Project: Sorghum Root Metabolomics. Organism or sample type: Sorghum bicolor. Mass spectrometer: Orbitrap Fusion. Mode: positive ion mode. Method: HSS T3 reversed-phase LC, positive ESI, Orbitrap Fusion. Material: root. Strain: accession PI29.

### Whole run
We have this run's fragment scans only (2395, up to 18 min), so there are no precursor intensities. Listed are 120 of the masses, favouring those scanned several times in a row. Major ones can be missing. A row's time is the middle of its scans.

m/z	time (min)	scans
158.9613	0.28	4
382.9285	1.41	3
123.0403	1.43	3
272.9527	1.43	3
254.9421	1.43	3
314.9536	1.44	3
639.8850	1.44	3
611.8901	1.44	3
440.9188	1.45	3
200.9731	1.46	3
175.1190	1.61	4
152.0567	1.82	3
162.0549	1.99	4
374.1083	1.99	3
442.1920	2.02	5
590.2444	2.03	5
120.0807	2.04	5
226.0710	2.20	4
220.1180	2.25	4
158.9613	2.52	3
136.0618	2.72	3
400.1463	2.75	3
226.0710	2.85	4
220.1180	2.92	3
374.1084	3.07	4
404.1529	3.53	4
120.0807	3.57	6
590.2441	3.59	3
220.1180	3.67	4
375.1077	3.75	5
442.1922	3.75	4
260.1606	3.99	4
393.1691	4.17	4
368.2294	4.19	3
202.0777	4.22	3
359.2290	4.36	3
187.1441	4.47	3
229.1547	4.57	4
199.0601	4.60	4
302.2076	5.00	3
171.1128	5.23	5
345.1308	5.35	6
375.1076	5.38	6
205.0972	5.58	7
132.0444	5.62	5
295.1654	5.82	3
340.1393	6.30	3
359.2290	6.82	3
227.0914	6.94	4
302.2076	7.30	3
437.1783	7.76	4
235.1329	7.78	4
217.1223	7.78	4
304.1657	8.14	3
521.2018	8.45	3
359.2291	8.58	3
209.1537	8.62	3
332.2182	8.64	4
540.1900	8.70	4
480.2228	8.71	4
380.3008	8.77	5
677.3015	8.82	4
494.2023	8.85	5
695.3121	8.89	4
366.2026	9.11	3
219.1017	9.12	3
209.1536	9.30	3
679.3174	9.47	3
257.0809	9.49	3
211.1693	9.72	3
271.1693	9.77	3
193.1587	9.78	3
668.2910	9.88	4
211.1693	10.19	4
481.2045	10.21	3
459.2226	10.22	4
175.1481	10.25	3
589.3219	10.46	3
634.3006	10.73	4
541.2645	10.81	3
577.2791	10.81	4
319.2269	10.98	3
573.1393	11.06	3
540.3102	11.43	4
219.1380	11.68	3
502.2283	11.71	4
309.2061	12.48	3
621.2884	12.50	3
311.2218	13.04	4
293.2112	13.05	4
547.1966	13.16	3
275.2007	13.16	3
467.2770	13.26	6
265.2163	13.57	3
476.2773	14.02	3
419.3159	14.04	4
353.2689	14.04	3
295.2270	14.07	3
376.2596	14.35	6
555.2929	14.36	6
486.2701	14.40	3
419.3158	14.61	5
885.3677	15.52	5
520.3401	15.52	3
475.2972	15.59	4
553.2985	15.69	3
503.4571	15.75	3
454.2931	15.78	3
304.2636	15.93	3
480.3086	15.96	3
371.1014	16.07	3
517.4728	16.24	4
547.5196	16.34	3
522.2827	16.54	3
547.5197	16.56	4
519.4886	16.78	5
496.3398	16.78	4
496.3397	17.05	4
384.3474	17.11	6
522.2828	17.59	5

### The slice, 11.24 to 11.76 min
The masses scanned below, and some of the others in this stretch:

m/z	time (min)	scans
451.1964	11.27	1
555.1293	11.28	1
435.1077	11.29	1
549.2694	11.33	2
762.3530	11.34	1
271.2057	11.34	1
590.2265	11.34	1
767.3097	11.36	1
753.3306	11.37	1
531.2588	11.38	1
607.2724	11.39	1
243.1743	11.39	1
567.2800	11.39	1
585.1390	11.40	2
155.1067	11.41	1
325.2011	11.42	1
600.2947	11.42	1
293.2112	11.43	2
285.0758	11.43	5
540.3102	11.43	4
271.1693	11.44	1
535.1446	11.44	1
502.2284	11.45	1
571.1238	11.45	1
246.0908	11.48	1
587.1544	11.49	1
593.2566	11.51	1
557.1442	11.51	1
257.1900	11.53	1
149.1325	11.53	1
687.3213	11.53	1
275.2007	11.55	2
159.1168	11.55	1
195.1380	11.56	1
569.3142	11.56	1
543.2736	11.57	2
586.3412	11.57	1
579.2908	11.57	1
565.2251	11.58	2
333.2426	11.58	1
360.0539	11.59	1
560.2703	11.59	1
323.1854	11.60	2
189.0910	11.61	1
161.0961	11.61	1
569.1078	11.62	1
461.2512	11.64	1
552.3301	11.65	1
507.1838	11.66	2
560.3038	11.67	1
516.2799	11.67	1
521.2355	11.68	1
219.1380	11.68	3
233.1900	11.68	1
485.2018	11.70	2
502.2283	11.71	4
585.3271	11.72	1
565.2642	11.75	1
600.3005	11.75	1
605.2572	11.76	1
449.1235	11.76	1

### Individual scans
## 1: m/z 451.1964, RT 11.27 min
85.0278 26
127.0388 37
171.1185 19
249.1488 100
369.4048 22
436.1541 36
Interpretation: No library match. Formula: undetermined. Fragments with one fitting formula: 127.0388 C6H7O3+, 85.0278 C4H5O2+.

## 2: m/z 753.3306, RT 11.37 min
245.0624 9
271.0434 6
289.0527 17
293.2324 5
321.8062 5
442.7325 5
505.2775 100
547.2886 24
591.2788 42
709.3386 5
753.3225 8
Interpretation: Ion C35H54NaO16+, likely [M+Na]+ of C35H54O16; structure open. Confidence 0.93.
Annotated peaks:
245.0624 C8H14NaO7+
271.0434 C11H11O8+
289.0527 C9H14NaO9+
293.2324 C15H33O5+
505.2775 C28H41O8+
547.2886 C30H43O9+
591.2788 C31H43O11+
709.3386 C34H54NaO14+
753.3225 C35H54NaO16+ (precursor)

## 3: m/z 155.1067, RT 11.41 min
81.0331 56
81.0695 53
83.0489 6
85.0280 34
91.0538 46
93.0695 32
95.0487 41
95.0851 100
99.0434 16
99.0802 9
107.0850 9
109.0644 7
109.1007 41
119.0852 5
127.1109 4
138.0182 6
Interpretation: The ion is C9H15O2+. Confidence 1.00.
Annotated peaks:
81.0331 C5H5O+
81.0695 C6H9+
83.0489 C5H7O+
85.0280 C4H5O2+
91.0538 C7H7+
93.0695 C7H9+
95.0487 C6H7O+
95.0851 C7H11+
99.0434 C5H7O2+
99.0802 C6H11O+
107.0850 C8H11+
109.0644 C7H9O+
109.1007 C8H13+
119.0852 C9H11+

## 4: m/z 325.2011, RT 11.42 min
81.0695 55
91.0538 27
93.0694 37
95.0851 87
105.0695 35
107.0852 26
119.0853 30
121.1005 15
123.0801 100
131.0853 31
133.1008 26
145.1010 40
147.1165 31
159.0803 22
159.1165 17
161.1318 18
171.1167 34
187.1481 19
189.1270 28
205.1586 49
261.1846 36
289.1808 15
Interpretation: Ion C18H29O5+, likely [M+H]+ of C18H28O5; structure open. Confidence 0.82.
Annotated peaks:
81.0695 C6H9+
91.0538 C7H7+
93.0694 C7H9+
95.0851 C7H11+
105.0695 C8H9+
107.0852 C8H11+
119.0853 C9H11+
121.1005 C9H13+
123.0801 C8H11O+
131.0853 C10H11+
133.1008 C10H13+
145.1010 C11H13+
147.1165 C11H15+
159.0803 C11H11O+
159.1165 C12H15+
161.1318 C12H17+
171.1167 C13H15+
187.1481 C14H19+
189.1270 C13H17O+
205.1586 C14H21O+
261.1846 C17H25O2+

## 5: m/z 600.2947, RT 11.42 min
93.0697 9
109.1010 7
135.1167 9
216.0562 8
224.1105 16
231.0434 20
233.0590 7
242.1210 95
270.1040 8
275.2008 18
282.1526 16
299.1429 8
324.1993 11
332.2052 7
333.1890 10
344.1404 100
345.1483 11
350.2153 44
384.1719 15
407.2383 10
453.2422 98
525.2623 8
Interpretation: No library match. Formula: undetermined. Fragments with one fitting formula: 135.1167 C10H15+, 109.1010 C8H13+, 93.0697 C7H9+.

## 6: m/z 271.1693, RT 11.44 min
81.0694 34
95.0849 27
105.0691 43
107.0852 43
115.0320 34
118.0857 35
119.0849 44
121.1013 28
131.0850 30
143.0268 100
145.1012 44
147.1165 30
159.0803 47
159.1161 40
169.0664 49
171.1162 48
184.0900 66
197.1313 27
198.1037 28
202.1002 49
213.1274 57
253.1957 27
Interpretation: Tentative composition C18H23O2+. Confidence 0.87.
Annotated peaks:
81.0694 C6H9+
95.0849 C7H11+
105.0691 C8H9+
107.0852 C8H11+
119.0849 C9H11+
121.1013 C9H13+
131.0850 C10H11+
145.1012 C11H13+
147.1165 C11H15+
159.0803 C11H11O+
159.1161 C12H15+
171.1162 C13H15+
197.1313 C15H17+
198.1037 C14H14O+•
213.1274 C15H17O+

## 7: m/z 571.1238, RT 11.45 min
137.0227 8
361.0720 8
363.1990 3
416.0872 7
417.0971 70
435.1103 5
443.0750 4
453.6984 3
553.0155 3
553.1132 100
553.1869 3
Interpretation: Tentative composition C31H23O11+. A better scan would help confirm this.

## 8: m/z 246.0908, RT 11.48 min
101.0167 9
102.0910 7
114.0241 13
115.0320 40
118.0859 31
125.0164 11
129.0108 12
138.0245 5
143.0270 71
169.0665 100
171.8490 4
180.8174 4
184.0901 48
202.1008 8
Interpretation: [M+H]+ of C9H15N3O3S; a weak lead is C[N+](C)(C)C(C(=O)[O-])C(O)c1c[nH]c(=S)[nH]1 or something close to it. Confidence 0.51.
Possible structures for C9H15N3O3S [M+H]+ (probability):
C[N+](C)(C)C(C(=O)[O-])C(O)c1c[nH]c(=S)[nH]1, p=0.33
not listed, p=0.67
Annotated peaks:
101.0167 C3H5N2S+
102.0910 C5H12NO+
115.0320 C4H7N2S+
118.0859 C5H12NO2+
125.0164 C5H5N2S+
129.0108 C4H5N2OS+
143.0270 C5H7N2OS+
169.0665 C7H11N3S+•
184.0901 C8H14N3S+
202.1008 C8H16N3OS+

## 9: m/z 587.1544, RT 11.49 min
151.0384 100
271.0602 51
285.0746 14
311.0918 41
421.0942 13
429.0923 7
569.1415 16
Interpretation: Tentative composition C32H27O11+. Confidence 0.64.
Annotated peaks:
151.0384 C8H7O3+
271.0602 C15H11O5+
285.0746 C16H13O5+
569.1415 C32H25O10+

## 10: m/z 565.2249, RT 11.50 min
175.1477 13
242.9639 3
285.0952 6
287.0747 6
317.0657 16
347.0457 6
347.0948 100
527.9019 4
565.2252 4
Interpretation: Ion C26H38NaO12+, likely [M+Na]+ of C26H38O12; structure open. Confidence 0.82.
Annotated peaks:
175.1477 C13H19+
285.0952 C13H17O7+
287.0747 C12H15O8+
347.0948 C12H20NaO10+
565.2252 C26H38NaO12+ (precursor)

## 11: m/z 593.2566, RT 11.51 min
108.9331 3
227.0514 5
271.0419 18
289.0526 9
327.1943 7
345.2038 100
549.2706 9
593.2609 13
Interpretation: Ion C28H42NaO12+, likely [M+Na]+ of C28H42O12; structure open.

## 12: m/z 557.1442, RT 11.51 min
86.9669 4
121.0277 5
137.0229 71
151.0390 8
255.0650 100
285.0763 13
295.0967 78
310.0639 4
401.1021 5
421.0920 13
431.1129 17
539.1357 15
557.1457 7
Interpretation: Ion C31H25O10+, likely [M+H]+ of C31H24O10; structure open. Confidence 0.76.
Annotated peaks:
121.0277 C7H5O2+
137.0229 C7H5O3+
151.0390 C8H7O3+
255.0650 C15H11O4+
557.1457 C31H25O10+ (precursor)

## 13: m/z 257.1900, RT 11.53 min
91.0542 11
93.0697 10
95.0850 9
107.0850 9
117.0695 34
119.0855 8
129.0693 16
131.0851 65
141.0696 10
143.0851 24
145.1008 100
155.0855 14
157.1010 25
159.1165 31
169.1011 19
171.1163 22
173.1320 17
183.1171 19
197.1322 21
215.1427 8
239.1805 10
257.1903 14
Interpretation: The ion is C18H25O+. Confidence 1.00.
Annotated peaks:
91.0542 C7H7+
93.0697 C7H9+
95.0850 C7H11+
107.0850 C8H11+
117.0695 C9H9+
119.0855 C9H11+
129.0693 C10H9+
131.0851 C10H11+
141.0696 C11H9+
143.0851 C11H11+
145.1008 C11H13+
155.0855 C12H11+
157.1010 C12H13+
159.1165 C12H15+
169.1011 C13H13+
171.1163 C13H15+
173.1320 C13H17+
183.1171 C14H15+
197.1322 C15H17+
215.1427 C15H19O+
257.1903 C18H25O+ (precursor)

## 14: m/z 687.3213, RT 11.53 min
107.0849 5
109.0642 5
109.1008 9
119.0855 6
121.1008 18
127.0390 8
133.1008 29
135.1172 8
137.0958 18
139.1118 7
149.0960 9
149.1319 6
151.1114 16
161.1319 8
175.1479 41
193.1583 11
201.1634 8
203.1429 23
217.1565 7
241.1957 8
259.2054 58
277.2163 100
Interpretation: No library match. Formula: undetermined. Fragments with one fitting formula: 161.1319 C12H17+, 151.1114 C10H15O+, 149.1319 C11H17+, 149.0960 C10H13O+, 137.0958 C9H13O+, 133.1008 C10H13+, 127.0390 C6H7O3+, 121.1008 C9H13+, 119.0855 C9H11+, 109.1008 C8H13+, 109.0642 C7H9O+.

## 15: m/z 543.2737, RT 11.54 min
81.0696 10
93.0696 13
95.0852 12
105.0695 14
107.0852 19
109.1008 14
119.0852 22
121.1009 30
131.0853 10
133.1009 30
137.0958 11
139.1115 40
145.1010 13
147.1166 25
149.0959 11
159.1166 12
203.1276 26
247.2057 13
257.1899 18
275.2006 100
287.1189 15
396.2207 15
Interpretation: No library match. Formula: undetermined. Fragments with one fitting formula: 159.1166 C12H15+, 149.0959 C10H13O+, 147.1166 C11H15+, 145.1010 C11H13+, 139.1115 C9H15O+, 137.0958 C9H13O+, 133.1009 C10H13+, 131.0853 C10H11+, 121.1009 C9H13+, 119.0852 C9H11+, 109.1008 C8H13+, 107.0852 C8H11+, 105.0695 C8H9+, 95.0852 C7H11+, 93.0696 C7H9+, 81.0696 C6H9+.

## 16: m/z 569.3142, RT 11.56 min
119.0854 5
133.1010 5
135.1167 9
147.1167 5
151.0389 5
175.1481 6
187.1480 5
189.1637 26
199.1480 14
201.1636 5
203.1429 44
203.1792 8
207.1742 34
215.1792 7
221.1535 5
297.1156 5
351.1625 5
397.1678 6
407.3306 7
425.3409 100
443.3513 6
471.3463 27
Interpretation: Ion C30H49O8S+, likely [M+H]+ of C30H48O8S; structure open. Confidence 0.88.
Annotated peaks:
119.0854 C9H11+
133.1010 C10H13+
135.1167 C10H15+
147.1167 C11H15+
151.0389 C8H7O3+
175.1481 C13H19+
187.1480 C14H19+
189.1637 C14H21+
199.1480 C15H19+
201.1636 C15H21+
203.1429 C14H19O+
203.1792 C15H23+
207.1742 C14H23O+
215.1792 C16H23+
221.1535 C14H21O2+
297.1156 C15H21O4S+
397.1678 C20H29O6S+
407.3306 C29H43O+
425.3409 C29H45O2+
443.3513 C29H47O3+
471.3463 C30H47O4+

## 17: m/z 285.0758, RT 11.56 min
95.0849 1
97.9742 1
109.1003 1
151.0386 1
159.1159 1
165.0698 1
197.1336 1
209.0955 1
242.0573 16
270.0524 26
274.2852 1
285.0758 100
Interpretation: [M+H]+ of C16H12O5; a weak lead is Acacetin, COc1ccc(-c2cc(=O)c3c(O)cc(O)cc3o2)cc1 or something close to it. Confidence 0.52.
Possible structures for C16H12O5 [M+H]+ (probability):
Acacetin, COc1ccc(-c2cc(=O)c3c(O)cc(O)cc3o2)cc1, p=0.10
Genkwanin, COc1cc(O)c2c(=O)cc(-c3ccc(O)cc3)oc2c1, p=0.08
not listed, p=0.82
Annotated peaks:
151.0386 C8H7O3+
242.0573 C14H10O4+•
270.0524 C15H10O5+•
285.0758 C16H13O5+ (precursor)

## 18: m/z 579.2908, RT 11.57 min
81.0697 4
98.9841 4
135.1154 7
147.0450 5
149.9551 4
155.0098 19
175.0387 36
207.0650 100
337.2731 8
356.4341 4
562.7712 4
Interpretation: Tentative composition C27H48O11P+. This ion alone may not settle the call. Confidence 0.55.
Annotated peaks:
81.0697 C6H9+
98.9841 H4O4P+
135.1154 C10H15+
155.0098 C3H8O5P+
175.0387 C10H7O3+
207.0650 C11H11O4+
337.2731 C21H37O3+

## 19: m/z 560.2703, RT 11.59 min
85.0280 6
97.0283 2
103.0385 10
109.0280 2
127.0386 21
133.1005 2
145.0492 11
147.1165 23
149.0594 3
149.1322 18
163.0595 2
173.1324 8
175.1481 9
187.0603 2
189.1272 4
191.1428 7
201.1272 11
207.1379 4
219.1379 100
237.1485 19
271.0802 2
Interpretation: Appears at about the same time as scan 10, and the two masses fit one molecule, C26H38O12, as [M+Na]+ there and [M+NH4]+ here. That would make the ion C26H42NO12+.
Annotated peaks:
85.0280 C4H5O2+
103.0385 C4H7O3+
127.0386 C6H7O3+
145.0492 C6H9O4+
147.1165 C11H15+
149.1322 C11H17+
173.1324 C13H17+
175.1481 C13H19+
191.1428 C13H19O+
201.1272 C14H17O+
219.1379 C14H19O2+
237.1485 C14H21O3+

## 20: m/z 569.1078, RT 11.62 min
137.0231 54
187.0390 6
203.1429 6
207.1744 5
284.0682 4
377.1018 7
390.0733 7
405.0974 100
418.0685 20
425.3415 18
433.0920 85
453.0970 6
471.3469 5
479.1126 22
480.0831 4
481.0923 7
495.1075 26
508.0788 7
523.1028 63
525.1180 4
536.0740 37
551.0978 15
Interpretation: Ion C31H21O11+, likely [M+H]+ of C31H20O11; structure open.

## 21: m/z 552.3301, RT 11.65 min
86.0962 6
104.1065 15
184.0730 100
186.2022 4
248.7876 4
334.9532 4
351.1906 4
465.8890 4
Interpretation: Tentatively the lipid LPC 18:2;O2 (C26H50NO9P, [M+H]+). Confidence 0.88.
Annotated peaks:
86.0962 C5H12N+
104.1065 C5H14NO+
184.0730 C5H15NO4P+

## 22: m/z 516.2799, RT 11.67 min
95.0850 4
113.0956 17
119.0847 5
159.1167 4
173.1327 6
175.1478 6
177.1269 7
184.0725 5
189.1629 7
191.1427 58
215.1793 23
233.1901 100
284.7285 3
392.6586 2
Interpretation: Tentative composition C25H42NO10+. Confidence 0.57.
Annotated peaks:
95.0850 C7H11+
113.0956 C7H13O+
119.0847 C9H11+
173.1327 C13H17+
175.1478 C13H19+
177.1269 C12H17O+
189.1629 C14H21+
191.1427 C13H19O+
215.1793 C16H23+
233.1901 C16H25O+

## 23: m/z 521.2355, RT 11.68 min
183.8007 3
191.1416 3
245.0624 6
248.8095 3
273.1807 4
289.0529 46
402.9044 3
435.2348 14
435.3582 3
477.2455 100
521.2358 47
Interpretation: Ion C25H38NaO10+, likely [M+Na]+ of C25H38O10; structure open. Confidence 0.98.
Annotated peaks:
245.0624 C8H14NaO7+
289.0529 C9H14NaO9+
435.2348 C22H36NaO7+
477.2455 C24H38NaO8+
521.2358 C25H38NaO10+ (precursor)

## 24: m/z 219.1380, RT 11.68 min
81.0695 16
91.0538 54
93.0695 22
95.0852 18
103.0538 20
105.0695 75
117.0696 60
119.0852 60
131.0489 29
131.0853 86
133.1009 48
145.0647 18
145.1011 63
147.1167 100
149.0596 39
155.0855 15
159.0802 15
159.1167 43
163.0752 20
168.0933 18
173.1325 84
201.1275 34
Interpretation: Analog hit: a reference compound | C=C(C(=O)O)C1CCC2(C)CCCC(=C)C2C1O | [M+H-H2O]+ | delta -14.0157 | -CH2. That gives C14H19O2+. The scaffold is a hypothesis.
Annotated peaks:
81.0695 C6H9+
91.0538 C7H7+
93.0695 C7H9+
95.0852 C7H11+
103.0538 C8H7+
105.0695 C8H9+
117.0696 C9H9+
119.0852 C9H11+
131.0853 C10H11+
133.1009 C10H13+
145.0647 C10H9O+
145.1011 C11H13+
147.1167 C11H15+
149.0596 C9H9O2+
155.0855 C12H11+
159.0802 C11H11O+
159.1167 C12H15+
163.0752 C10H11O2+
173.1325 C13H17+
201.1275 C14H17O+

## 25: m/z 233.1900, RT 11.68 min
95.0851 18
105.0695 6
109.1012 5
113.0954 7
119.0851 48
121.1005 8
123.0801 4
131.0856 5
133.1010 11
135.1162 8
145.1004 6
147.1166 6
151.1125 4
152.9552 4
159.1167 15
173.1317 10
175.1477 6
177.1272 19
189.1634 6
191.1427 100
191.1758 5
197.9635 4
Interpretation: The ion is C16H25O+. Confidence 1.00.
Annotated peaks:
95.0851 C7H11+
105.0695 C8H9+
109.1012 C8H13+
113.0954 C7H13O+
119.0851 C9H11+
121.1005 C9H13+
123.0801 C8H11O+
131.0856 C10H11+
133.1010 C10H13+
135.1162 C10H15+
145.1004 C11H13+
147.1166 C11H15+
159.1167 C12H15+
173.1317 C13H17+
175.1477 C13H19+
177.1272 C12H17O+
189.1634 C14H21+
191.1427 C13H19O+

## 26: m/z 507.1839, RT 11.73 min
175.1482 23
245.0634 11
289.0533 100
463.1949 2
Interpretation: Tentative composition C23H32NaO11+.

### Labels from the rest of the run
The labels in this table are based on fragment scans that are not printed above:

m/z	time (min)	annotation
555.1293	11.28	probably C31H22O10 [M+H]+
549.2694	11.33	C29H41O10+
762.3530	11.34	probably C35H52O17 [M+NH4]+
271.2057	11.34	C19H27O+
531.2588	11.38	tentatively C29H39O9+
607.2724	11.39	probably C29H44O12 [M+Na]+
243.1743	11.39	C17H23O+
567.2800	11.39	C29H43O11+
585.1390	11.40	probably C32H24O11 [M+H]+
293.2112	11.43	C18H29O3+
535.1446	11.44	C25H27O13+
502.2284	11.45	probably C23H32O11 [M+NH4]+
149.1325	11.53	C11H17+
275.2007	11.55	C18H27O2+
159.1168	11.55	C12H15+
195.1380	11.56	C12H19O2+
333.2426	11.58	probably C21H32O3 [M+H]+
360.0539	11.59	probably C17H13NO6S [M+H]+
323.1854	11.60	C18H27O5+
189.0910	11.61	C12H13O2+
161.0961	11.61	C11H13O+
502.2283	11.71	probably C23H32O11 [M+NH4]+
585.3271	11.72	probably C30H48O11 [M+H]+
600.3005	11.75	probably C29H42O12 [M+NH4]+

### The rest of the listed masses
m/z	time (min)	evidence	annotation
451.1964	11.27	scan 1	not assigned
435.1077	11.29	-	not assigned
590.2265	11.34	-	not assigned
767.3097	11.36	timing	probably [M+Na]+ of the molecule that gives 762.3530 (C35H52O17)
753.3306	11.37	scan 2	probably C35H54O16 [M+Na]+
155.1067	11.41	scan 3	C9H15O2+
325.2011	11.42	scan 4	probably C18H28O5 [M+H]+
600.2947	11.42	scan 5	not assigned
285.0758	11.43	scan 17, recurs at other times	tentatively Acacetin or an isomer, C16H12O5 [M+H]+ (perhaps background, or a peak's tail)
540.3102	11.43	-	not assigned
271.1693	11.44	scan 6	tentatively C18H23O2+
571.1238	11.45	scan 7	tentatively C31H23O11+
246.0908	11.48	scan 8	tentatively C[N+](C)(C)C(C(=O)[O-])C(O)c1c[nH]c(=S)[nH]1 or an isomer, C9H15N3O3S [M+H]+
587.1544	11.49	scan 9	tentatively C32H27O11+
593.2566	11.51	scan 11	probably C28H42O12 [M+Na]+
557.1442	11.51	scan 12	probably C31H24O10 [M+H]+
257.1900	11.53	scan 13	C18H25O+
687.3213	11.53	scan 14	not assigned
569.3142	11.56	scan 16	probably C30H48O8S [M+H]+
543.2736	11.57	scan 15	not assigned
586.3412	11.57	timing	probably [M+NH4]+ of the molecule that gives 569.3142 (C30H48O8S)
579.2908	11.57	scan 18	tentatively C27H48O11P+
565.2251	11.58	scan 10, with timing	probably [M+Na]+ of the molecule that gives 560.2703 (C26H38O12)
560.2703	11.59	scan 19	probably C26H38O12 [M+NH4]+
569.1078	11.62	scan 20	probably C31H20O11 [M+H]+
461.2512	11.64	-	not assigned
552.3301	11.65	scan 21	tentatively LPC 18:2;O2, C26H50NO9P [M+H]+
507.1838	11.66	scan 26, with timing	probably [M+Na]+ of the molecule that gives 502.2283 (C23H32O11)
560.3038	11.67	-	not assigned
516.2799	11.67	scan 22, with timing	probably [M+NH4]+ of the molecule that gives 521.2355 (C25H38O10)
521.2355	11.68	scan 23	probably C25H38O10 [M+Na]+
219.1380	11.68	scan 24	C14H19O2+
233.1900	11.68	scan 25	C16H25O+
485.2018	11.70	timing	probably [M+H]+ of the molecule that gives 502.2283 (C23H32O11)
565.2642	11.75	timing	probably [M+H-H2O]+ of the molecule that gives 600.3005 (C29H42O12)
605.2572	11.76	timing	probably [M+Na]+ of the molecule that gives 600.3005 (C29H42O12)
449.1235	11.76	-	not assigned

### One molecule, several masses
- At 11.34 min, 2 masses probably come from one molecule, C35H52O17: 762.3530 [M+NH4]+ and 767.3097 [M+Na]+.
- At 11.56 min, 2 masses probably come from one molecule, C30H48O8S: 569.3142 [M+H]+ and 586.3412 [M+NH4]+.
- At 11.59 min, 2 masses probably come from one molecule, C26H38O12: 560.2703 [M+NH4]+ and 565.2251 [M+Na]+.
- At 11.68 min, 2 masses probably come from one molecule, C25H38O10: 521.2355 [M+Na]+ and 516.2799 [M+NH4]+.
- At 11.71 min, 3 masses probably come from one molecule, C23H32O11: 502.2283 [M+NH4]+, 485.2018 [M+H]+ and 507.1838 [M+Na]+.
- At 11.75 min, 3 masses probably come from one molecule, C29H42O12: 600.3005 [M+NH4]+, 605.2572 [M+Na]+ and 565.2642 [M+H-H2O]+.